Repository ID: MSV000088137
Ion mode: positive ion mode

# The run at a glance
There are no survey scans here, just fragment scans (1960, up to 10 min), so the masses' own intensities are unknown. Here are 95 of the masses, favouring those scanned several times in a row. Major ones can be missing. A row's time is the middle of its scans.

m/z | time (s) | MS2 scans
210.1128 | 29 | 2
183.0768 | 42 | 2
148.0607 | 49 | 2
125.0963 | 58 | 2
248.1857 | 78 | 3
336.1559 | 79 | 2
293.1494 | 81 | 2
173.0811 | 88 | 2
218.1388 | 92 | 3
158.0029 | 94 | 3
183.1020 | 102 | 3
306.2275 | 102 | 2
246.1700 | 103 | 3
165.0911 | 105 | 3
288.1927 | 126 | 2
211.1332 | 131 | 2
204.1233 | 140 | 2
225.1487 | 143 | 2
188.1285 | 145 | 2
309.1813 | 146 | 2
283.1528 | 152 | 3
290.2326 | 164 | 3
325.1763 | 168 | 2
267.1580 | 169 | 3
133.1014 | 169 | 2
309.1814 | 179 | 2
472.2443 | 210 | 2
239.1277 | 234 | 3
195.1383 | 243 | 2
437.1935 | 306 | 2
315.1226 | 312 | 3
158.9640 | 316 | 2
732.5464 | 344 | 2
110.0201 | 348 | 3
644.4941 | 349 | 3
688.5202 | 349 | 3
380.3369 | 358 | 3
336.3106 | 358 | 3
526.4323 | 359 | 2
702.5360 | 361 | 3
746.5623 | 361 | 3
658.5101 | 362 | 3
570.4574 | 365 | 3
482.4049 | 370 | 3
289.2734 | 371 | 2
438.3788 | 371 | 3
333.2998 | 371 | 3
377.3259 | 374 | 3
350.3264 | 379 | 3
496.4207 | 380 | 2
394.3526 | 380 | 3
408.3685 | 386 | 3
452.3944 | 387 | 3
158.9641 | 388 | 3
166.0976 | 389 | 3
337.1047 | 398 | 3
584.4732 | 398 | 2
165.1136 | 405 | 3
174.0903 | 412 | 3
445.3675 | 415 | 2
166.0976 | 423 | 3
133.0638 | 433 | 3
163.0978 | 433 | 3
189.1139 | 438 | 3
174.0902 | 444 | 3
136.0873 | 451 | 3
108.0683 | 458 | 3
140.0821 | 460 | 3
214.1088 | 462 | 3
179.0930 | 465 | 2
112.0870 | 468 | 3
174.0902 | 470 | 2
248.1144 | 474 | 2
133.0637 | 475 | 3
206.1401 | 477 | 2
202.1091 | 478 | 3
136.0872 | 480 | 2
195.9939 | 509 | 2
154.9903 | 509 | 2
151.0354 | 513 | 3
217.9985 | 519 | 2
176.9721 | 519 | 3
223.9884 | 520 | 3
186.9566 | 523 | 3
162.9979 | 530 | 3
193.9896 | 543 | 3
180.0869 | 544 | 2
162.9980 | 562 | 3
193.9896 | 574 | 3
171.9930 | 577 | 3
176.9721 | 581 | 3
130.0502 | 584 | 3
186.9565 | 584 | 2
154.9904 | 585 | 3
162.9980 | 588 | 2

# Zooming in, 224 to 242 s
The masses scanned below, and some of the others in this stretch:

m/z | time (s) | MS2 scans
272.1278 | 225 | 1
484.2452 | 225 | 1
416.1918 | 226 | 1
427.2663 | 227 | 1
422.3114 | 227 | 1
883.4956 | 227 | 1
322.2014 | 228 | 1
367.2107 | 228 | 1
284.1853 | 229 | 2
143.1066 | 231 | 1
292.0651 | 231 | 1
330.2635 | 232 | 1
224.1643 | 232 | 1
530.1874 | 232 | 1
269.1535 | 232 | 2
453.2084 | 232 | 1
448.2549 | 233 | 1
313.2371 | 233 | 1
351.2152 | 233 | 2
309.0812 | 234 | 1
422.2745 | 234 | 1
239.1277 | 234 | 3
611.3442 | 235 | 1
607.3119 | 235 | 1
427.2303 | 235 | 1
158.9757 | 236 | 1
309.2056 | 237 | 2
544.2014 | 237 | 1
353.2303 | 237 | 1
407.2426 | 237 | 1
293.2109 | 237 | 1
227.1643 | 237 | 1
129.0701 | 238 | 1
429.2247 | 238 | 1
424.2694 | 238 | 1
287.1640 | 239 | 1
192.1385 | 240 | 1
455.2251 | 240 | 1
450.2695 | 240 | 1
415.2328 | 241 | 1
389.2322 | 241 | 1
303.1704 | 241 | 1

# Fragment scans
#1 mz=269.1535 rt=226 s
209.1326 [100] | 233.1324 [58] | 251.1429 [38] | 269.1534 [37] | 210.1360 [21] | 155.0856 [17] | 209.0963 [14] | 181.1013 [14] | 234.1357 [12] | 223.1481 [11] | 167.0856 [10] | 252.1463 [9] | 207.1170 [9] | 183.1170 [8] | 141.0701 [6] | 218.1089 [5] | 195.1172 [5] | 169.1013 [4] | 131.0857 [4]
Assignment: The ion is C18H21O2+.
Peak formulas, by exact mass: 141.0701: C11H9+; 155.0856: C12H11+; 167.0856: C13H11+; 181.1013: C14H13+ loss of C4H8O2; 183.1170: C14H15+ loss of C4H6O2; 195.1172: C15H15+ loss of C3H6O2; 207.1170: C16H15+ loss of C2H6O2; 209.0963: C15H13O+ loss of C3H8O; 209.1326: C16H17+ loss of C2H4O2; 223.1481: C17H19+ loss of CH2O2; 233.1324: C18H17+ loss of 2 H2O; 251.1429: C18H19O+ loss of H2O; 269.1534: precursor

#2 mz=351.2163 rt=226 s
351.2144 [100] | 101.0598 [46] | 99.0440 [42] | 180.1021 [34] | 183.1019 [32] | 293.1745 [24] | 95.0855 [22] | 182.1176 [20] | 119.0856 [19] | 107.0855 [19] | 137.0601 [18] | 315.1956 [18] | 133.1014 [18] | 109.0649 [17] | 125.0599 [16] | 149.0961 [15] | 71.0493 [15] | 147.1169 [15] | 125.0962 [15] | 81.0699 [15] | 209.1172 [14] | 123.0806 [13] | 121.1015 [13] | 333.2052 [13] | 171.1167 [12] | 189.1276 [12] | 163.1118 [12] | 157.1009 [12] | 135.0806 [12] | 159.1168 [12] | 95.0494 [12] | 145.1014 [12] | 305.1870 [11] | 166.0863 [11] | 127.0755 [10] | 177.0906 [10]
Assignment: Neutral losses: H2O to 333.2052, 2 H2O to 315.1956. Fragments with one fitting formula: 171.1167 C13H15+, 163.1118 C11H15O+, 159.1168 C12H15+, 157.1009 C12H13+, 149.0961 C10H13O+, 147.1169 C11H15+, 145.1014 C11H13+, 137.0601 C8H9O2+, 135.0806 C9H11O+, 133.1014 C10H13+, 127.0755 C7H11O2+, 125.0962 C8H13O+, 125.0599 C7H9O2+, 123.0806 C8H11O+, 121.1015 C9H13+, 119.0856 C9H11+, 109.0649 C7H9O+, 107.0855 C8H11+, 101.0598 C5H9O2+, 99.0440 C5H7O2+, 95.0855 C7H11+, 95.0494 C6H7O+, 81.0699 C6H9+, 71.0493 C4H7O+.

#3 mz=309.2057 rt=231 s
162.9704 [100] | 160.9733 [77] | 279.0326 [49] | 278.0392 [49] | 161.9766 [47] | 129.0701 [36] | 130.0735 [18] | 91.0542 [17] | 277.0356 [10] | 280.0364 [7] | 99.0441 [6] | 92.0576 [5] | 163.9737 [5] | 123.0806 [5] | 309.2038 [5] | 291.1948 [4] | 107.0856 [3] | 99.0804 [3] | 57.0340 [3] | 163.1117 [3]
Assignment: The ion is C18H29O4+. A better scan would help confirm this. Much of the strong signal is not assigned to this ion.

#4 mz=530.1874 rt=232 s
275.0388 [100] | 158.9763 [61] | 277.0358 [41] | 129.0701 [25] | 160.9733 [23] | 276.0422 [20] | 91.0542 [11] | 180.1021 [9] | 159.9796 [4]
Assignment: Fragments with one fitting formula: 129.0701 C10H9+, 91.0542 C7H7+.

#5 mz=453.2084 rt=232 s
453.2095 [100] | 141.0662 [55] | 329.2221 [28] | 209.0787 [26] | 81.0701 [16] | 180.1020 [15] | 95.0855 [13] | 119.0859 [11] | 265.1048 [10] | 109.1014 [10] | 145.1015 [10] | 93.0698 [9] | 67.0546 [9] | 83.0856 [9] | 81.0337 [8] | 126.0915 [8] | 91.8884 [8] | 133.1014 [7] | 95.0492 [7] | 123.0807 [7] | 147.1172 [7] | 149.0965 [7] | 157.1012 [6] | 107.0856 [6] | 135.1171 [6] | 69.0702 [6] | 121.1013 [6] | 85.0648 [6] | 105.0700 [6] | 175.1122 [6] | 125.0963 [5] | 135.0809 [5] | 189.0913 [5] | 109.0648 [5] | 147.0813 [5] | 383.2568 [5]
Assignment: Tentative composition C21H34NaO9+. A better scan would help confirm this.
Peak formulas, by exact mass: 67.0546: C5H7+; 69.0702: C5H9+; 81.0337: C5H5O+; 81.0701: C6H9+; 83.0856: C6H11+; 85.0648: C5H9O+; 93.0698: C7H9+; 95.0492: C6H7O+; 95.0855: C7H11+; 105.0700: C8H9+; 107.0856: C8H11+; 109.0648: C7H9O+; 109.1014: C8H13+; 119.0859: C9H11+; 121.1013: C9H13+; 123.0807: C8H11O+; 125.0963: C8H13O+; 133.1014: C10H13+; 135.0809: C9H11O+; 135.1171: C10H15+; 145.1015: C11H13+; 147.0813: C10H11O+; 147.1172: C11H15+; 149.0965: C10H13O+; 157.1012: C12H13+; 175.1122: C12H15O+; 189.0913: C12H13O2+; 209.0787: C9H14NaO4+; 265.1048: C12H18NaO5+; 453.2095: precursor

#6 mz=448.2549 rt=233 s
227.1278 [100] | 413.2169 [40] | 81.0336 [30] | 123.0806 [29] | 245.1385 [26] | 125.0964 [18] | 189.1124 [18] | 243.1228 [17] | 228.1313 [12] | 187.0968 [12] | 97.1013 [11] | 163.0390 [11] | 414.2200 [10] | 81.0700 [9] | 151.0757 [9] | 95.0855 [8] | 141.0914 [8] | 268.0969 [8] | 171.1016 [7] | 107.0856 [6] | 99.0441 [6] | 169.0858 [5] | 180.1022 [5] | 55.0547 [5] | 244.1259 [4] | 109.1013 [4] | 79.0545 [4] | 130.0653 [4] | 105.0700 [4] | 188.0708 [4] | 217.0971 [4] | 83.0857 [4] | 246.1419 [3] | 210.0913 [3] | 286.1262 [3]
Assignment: Tentative composition C21H38NO9+.
Peak formulas, by exact mass: 55.0547: C4H7+; 79.0545: C6H7+; 81.0336: C5H5O+; 81.0700: C6H9+; 95.0855: C7H11+; 97.1013: C7H13+; 99.0441: C5H7O2+; 107.0856: C8H11+; 109.1013: C8H13+; 123.0806: C8H11O+; 125.0964: C8H13O+; 141.0914: C8H13O2+; 151.0757: C9H11O2+; 163.0390: C9H7O3+; 169.0858: C9H13O3+; 171.1016: C9H15O3+; 180.1022: C10H14NO2+; 187.0968: C9H15O4+; 189.1124: C9H17O4+; 227.1278: C12H19O4+; 243.1228: C12H19O5+; 245.1385: C12H21O5+; 413.2169: C21H33O8+ loss of H2O + NH3

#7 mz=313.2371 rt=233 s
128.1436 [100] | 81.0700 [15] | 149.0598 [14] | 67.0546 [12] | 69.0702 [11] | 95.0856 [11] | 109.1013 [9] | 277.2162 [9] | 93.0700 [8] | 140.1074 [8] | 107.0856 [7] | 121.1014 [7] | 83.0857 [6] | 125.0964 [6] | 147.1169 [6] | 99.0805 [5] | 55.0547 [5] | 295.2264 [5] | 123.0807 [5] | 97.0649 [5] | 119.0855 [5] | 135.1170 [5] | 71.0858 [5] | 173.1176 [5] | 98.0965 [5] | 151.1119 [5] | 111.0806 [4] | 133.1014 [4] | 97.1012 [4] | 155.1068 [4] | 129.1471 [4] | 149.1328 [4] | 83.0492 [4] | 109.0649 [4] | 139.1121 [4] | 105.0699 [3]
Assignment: C18H33O4+; most likely C18H32O4 as [M+H]+. No structure assigned. Much of the strong signal is not assigned to this ion.

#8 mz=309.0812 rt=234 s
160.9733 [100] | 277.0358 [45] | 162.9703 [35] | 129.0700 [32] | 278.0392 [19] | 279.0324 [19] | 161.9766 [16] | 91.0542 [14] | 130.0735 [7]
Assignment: Fragments with one fitting formula: 129.0700 C10H9+, 91.0542 C7H7+.

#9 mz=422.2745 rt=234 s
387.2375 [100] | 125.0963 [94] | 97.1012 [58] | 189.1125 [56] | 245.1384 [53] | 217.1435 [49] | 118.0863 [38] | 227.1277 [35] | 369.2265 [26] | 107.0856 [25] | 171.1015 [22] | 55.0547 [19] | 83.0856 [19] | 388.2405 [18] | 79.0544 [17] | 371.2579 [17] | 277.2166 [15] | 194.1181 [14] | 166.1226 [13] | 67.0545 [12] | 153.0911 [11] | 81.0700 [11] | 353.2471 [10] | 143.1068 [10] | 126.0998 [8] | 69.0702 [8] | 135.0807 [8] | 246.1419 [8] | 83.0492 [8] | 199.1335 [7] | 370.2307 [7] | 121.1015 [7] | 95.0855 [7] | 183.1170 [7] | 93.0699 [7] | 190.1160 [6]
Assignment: The ion is C20H40NO8+.
Peak formulas, by exact mass: 55.0547: C4H7+; 67.0545: C5H7+; 69.0702: C5H9+; 79.0544: C6H7+; 81.0700: C6H9+; 83.0492: C5H7O+; 83.0856: C6H11+; 93.0699: C7H9+; 95.0855: C7H11+; 97.1012: C7H13+; 107.0856: C8H11+; 121.1015: C9H13+; 125.0963: C8H13O+; 135.0807: C9H11O+; 143.1068: C8H15O2+; 153.0911: C9H13O2+; 166.1226: C10H16NO+; 171.1015: C9H15O3+; 183.1170: C14H15+; 189.1125: C9H17O4+; 194.1181: C11H16NO2+; 199.1335: C11H19O3+; 217.1435: C11H21O4+; 227.1277: C12H19O4+; 245.1384: C12H21O5+; 277.2166: C18H29O2+; 369.2265: C20H33O6+ loss of 2 H2O + NH3; 387.2375: C20H35O7+ loss of H2O + NH3

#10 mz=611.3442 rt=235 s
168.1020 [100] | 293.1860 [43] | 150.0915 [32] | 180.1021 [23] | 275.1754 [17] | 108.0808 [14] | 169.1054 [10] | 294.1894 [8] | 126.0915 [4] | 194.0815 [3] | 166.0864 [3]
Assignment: Tentative composition C33H47N4O7+. Class: Tetrapyrroles and derivatives.
Peak formulas, by exact mass: 108.0808: C7H10N+; 126.0915: C7H12NO+; 150.0915: C9H12NO+; 168.1020: C9H14NO2+; 180.1021: C10H14NO2+; 275.1754: C16H23N2O2+; 293.1860: C16H25N2O3+

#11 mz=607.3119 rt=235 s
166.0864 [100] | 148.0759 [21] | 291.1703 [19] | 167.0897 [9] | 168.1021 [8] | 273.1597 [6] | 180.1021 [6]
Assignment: Tentative composition C33H43N4O7+. Class: Tetrapyrroles and derivatives.
Peak formulas, by exact mass: 148.0759: C9H10NO+; 166.0864: C9H12NO2+; 168.1021: C9H14NO2+; 180.1021: C10H14NO2+; 273.1597: C16H21N2O2+; 291.1703: C16H23N2O3+

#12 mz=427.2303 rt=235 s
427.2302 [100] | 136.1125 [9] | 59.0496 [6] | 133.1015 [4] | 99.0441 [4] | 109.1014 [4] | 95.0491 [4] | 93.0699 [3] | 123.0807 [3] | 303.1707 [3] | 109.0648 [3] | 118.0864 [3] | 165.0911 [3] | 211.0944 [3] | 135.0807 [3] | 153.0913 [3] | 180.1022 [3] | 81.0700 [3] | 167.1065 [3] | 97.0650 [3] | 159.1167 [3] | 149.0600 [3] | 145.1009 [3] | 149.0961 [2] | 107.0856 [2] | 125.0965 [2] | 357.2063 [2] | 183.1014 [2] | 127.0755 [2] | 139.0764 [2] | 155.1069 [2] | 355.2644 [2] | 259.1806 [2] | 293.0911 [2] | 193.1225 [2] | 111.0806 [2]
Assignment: C20H36NaO8+; most likely C20H36O8 as [M+Na]+. No structure assigned. A better scan would help confirm this.
Peak formulas, by exact mass: 59.0496: C3H7O+; 81.0700: C6H9+; 93.0699: C7H9+; 95.0491: C6H7O+; 97.0650: C6H9O+; 99.0441: C5H7O2+; 107.0856: C8H11+; 109.0648: C7H9O+; 109.1014: C8H13+; 111.0806: C7H11O+; 123.0807: C8H11O+; 125.0965: C8H13O+; 127.0755: C7H11O2+; 133.1015: C10H13+; 135.0807: C9H11O+; 139.0764: C8H11O2+; 145.1009: C11H13+; 149.0600: C9H9O2+; 149.0961: C10H13O+; 153.0913: C9H13O2+; 155.1069: C9H15O2+; 159.1167: C12H15+; 165.0911: C10H13O2+; 167.1065: C10H15O2+; 183.1014: C10H15O3+; 193.1225: C12H17O2+; 211.0944: C9H16NaO4+; 427.2302: precursor

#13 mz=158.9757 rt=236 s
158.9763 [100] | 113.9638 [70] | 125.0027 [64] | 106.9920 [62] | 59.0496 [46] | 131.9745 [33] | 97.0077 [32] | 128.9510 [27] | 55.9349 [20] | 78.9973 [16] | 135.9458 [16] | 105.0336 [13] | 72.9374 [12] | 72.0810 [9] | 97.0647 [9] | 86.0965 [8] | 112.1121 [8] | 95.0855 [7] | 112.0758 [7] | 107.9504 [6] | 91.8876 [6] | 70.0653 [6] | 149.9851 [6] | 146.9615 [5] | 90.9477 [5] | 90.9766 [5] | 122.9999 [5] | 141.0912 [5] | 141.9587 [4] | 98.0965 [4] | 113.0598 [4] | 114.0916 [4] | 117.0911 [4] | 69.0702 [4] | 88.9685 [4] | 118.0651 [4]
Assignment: No confident match or formula.

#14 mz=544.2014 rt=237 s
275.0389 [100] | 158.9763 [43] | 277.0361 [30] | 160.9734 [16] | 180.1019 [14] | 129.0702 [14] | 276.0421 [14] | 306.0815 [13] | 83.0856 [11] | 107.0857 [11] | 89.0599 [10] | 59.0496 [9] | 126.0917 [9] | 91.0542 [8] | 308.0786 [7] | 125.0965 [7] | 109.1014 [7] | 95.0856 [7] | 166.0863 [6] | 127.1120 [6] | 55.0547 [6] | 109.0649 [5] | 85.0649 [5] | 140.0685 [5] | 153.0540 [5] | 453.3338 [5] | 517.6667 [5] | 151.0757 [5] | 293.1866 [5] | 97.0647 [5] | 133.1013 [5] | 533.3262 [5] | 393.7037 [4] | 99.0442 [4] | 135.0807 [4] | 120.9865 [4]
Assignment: Fragments with one fitting formula: 129.0702 C10H9+, 127.1120 C8H15O+, 126.0917 C7H12NO+, 125.0965 C8H13O+, 109.1014 C8H13+, 109.0649 C7H9O+, 107.0857 C8H11+, 95.0856 C7H11+, 91.0542 C7H7+, 89.0599 C4H9O2+, 85.0649 C5H9O+, 83.0856 C6H11+, 59.0496 C3H7O+, 55.0547 C4H7+.

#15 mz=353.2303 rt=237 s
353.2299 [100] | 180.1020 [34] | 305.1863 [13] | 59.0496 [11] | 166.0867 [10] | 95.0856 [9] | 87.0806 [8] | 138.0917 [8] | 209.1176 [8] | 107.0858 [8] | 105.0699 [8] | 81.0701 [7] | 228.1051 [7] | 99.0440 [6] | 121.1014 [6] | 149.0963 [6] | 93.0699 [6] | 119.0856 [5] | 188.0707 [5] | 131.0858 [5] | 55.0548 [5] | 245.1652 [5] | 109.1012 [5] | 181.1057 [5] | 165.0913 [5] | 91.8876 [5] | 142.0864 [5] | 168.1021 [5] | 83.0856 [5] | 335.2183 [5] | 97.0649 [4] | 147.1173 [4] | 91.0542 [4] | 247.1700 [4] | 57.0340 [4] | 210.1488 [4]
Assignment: C18H34NaO5+; most likely C18H34O5 as [M+Na]+. No structure assigned.
Peak formulas, by exact mass: 55.0548: C4H7+; 57.0340: C3H5O+; 59.0496: C3H7O+; 81.0701: C6H9+; 83.0856: C6H11+; 87.0806: C5H11O+; 91.0542: C7H7+; 93.0699: C7H9+; 95.0856: C7H11+; 97.0649: C6H9O+; 99.0440: C5H7O2+; 105.0699: C8H9+; 107.0858: C8H11+; 109.1012: C8H13+; 119.0856: C9H11+; 121.1014: C9H13+; 131.0858: C10H11+; 147.1173: C11H15+; 149.0963: C10H13O+; 165.0913: C10H13O2+; 247.1700: C16H23O2+; 353.2299: precursor

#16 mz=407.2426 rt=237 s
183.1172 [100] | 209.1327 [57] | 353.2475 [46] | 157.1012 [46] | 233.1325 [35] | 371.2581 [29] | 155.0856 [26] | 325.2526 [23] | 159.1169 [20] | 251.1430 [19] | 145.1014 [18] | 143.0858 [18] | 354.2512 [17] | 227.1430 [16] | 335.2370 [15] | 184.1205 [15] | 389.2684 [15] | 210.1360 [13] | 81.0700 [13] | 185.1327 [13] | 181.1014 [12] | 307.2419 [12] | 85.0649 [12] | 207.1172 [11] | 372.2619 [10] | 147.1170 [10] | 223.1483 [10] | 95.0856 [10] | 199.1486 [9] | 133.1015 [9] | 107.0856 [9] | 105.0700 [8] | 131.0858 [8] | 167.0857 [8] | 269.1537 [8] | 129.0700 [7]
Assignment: C23H35O6+; most likely C23H34O6 as [M+H]+. No structure assigned.
Peak formulas, by exact mass: 81.0700: C6H9+; 85.0649: C5H9O+; 95.0856: C7H11+; 105.0700: C8H9+; 107.0856: C8H11+; 129.0700: C10H9+; 131.0858: C10H11+; 133.1015: C10H13+; 143.0858: C11H11+; 145.1014: C11H13+; 147.1170: C11H15+; 155.0856: C12H11+; 157.1012: C12H13+; 159.1169: C12H15+; 167.0857: C13H11+; 181.1014: C14H13+; 183.1172: C14H15+; 185.1327: C14H17+; 199.1486: C15H19+; 207.1172: C16H15+; 209.1327: C16H17+; 223.1483: C17H19+; 227.1430: C16H19O+

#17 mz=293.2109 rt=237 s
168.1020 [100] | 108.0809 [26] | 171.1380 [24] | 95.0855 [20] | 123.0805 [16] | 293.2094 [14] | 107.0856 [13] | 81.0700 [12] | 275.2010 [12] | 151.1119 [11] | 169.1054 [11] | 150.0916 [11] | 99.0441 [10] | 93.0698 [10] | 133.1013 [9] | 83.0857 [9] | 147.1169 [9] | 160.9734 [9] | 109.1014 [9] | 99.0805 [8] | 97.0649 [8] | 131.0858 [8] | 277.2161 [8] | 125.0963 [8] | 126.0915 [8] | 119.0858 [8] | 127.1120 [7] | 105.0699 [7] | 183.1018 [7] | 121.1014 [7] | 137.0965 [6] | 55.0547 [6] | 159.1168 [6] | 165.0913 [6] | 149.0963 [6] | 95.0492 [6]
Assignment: C18H29O3+; most likely C18H28O3 as [M+H]+. No structure assigned. Much of the strong signal is not assigned to this ion.

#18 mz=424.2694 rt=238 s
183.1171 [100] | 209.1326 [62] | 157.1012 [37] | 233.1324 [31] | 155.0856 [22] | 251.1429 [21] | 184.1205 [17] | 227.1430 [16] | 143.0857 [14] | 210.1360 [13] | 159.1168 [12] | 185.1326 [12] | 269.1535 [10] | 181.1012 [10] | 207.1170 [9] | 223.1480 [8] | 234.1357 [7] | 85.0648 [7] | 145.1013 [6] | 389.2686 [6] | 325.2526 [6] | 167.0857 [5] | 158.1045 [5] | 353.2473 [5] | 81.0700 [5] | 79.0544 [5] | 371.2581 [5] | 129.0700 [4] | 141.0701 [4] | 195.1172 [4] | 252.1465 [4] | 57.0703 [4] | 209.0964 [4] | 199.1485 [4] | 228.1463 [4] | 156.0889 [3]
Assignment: Comes out with scan 16, and together they fit one molecule, C23H34O6, as [M+H]+ there and [M+NH4]+ here. Tentatively pravastatin lactone, CCC(C)C(=O)OC1CC(O)C=C2C=CC(C)C(CCC3CC(O)CC(=O)O3)C21 or a related isomer (C23H34O6, [M+NH4]+).
Possible structures for C23H34O6 [M+NH4]+ (probability): pravastatin lactone, CCC(C)C(=O)OC1CC(O)C=C2C=CC(C)C(CCC3CC(O)CC(=O)O3)C21 (11%); CC(C)CC(=O)OC1CC(O)C=C2C=CC(C)C(CCC3CC(O)CC(=O)O3)C21 (6%); CCC(C)C(=O)OC1CC(O)C=C2C=CC(C)C(CCC(O)CC=CC(=O)O)C21 (3%); CCC(C)C(=O)OC1CC=CC2=CC(O)C(C)C(CCC3CC(O)CC(=O)O3)C21 (3%); none of these (77%)
Peak formulas, by exact mass: 79.0544: C6H7+; 81.0700: C6H9+; 85.0648: C5H9O+; 129.0700: C10H9+; 141.0701: C11H9+; 143.0857: C11H11+; 145.1013: C11H13+; 155.0856: C12H11+; 157.1012: C12H13+; 159.1168: C12H15+; 167.0857: C13H11+; 181.1012: C14H13+; 183.1171: C14H15+; 185.1326: C14H17+; 195.1172: C15H15+; 207.1170: C16H15+; 209.1326: C16H17+; 223.1480: C17H19+; 227.1430: C16H19O+; 233.1324: C18H17+

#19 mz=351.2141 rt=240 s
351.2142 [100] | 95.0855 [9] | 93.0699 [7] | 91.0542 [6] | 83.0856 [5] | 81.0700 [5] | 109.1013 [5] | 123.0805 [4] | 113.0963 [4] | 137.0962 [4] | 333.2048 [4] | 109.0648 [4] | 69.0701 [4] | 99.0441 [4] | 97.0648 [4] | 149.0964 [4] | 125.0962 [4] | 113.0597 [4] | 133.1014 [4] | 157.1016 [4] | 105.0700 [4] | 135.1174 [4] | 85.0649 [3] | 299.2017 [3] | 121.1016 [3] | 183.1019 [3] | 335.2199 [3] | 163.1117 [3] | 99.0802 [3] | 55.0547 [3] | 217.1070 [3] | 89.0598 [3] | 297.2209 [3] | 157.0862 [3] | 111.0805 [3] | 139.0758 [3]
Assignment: C18H32NaO5+; most likely C18H32O5 as [M+Na]+. No structure assigned. Another ion of the same compound would help confirm this.
Peak formulas, by exact mass: 55.0547: C4H7+; 69.0701: C5H9+; 81.0700: C6H9+; 83.0856: C6H11+; 85.0649: C5H9O+; 91.0542: C7H7+; 93.0699: C7H9+; 95.0855: C7H11+; 97.0648: C6H9O+; 99.0441: C5H7O2+; 99.0802: C6H11O+; 105.0700: C8H9+; 109.0648: C7H9O+; 109.1013: C8H13+; 111.0805: C7H11O+; 113.0597: C6H9O2+; 113.0963: C7H13O+; 121.1016: C9H13+; 123.0805: C8H11O+; 125.0962: C8H13O+; 133.1014: C10H13+; 135.1174: C10H15+; 137.0962: C9H13O+; 139.0758: C8H11O2+; 149.0964: C10H13O+; 157.0862: C8H13O3+; 157.1016: C12H13+; 163.1117: C11H15O+; 183.1019: C10H15O3+; 217.1070: C10H17O5+; 333.2048: C18H30NaO4+ loss of H2O; 351.2142: precursor

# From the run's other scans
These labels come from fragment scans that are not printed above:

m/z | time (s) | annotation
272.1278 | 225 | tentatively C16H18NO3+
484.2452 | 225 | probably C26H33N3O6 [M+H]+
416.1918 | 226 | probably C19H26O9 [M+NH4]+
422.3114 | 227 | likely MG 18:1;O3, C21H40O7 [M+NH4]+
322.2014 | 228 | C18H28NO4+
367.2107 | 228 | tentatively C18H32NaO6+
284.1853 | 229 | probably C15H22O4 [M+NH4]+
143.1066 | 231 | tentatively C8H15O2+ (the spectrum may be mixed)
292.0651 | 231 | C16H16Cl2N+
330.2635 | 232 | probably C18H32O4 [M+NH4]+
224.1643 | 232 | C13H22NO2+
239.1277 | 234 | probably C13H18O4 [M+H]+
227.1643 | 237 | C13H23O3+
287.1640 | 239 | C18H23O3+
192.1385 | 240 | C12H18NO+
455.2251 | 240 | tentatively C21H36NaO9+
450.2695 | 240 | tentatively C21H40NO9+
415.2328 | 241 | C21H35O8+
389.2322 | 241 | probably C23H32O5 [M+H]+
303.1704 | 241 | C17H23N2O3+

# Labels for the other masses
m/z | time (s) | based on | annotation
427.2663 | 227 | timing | probably [M+Na]+ of the molecule that gives 422.3114 (likely MG 18:1;O3)
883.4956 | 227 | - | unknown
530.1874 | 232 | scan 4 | unknown
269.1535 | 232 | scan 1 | C18H21O2+
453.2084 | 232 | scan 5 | tentatively C21H34NaO9+
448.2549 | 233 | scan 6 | tentatively C21H38NO9+
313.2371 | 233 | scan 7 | probably C18H32O4 [M+H]+ (the spectrum may be mixed)
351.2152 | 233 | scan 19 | probably C18H32O5 [M+Na]+
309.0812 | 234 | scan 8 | unknown
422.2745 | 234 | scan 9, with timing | probably [M+NH4]+ of the molecule that gives 427.2303 (C20H36O8)
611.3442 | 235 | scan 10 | tentatively C33H47N4O7+
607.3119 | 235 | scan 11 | tentatively C33H43N4O7+
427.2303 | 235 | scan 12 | probably C20H36O8 [M+Na]+
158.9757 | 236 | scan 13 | unknown
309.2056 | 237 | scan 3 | probably C18H29O4+ (the spectrum may be mixed)
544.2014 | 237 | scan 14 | unknown
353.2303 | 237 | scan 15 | probably C18H34O5 [M+Na]+
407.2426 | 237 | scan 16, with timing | probably [M+H]+ of the molecule that gives 424.2694 (tentatively pravastatin lactone or an isomer)
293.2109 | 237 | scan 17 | probably C18H28O3 [M+H]+ (the spectrum may be mixed)
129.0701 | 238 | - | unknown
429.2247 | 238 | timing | probably [M+Na]+ of the molecule that gives 424.2694 (tentatively pravastatin lactone or an isomer)
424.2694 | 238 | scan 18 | tentatively pravastatin lactone or an isomer, C23H34O6 [M+NH4]+

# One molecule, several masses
- At 227 s, 2 masses probably come from one molecule, likely MG 18:1;O3 (C21H40O7): 422.3114 [M+NH4]+ and 427.2663 [M+Na]+.
- At 235 s, 2 masses probably come from one molecule, C20H36O8: 427.2303 [M+Na]+ and 422.2745 [M+NH4]+.
- At 238 s, 3 masses probably come from one molecule, tentatively pravastatin lactone or an isomer (C23H34O6): 424.2694 [M+NH4]+, 407.2426 [M+H]+ and 429.2247 [M+Na]+.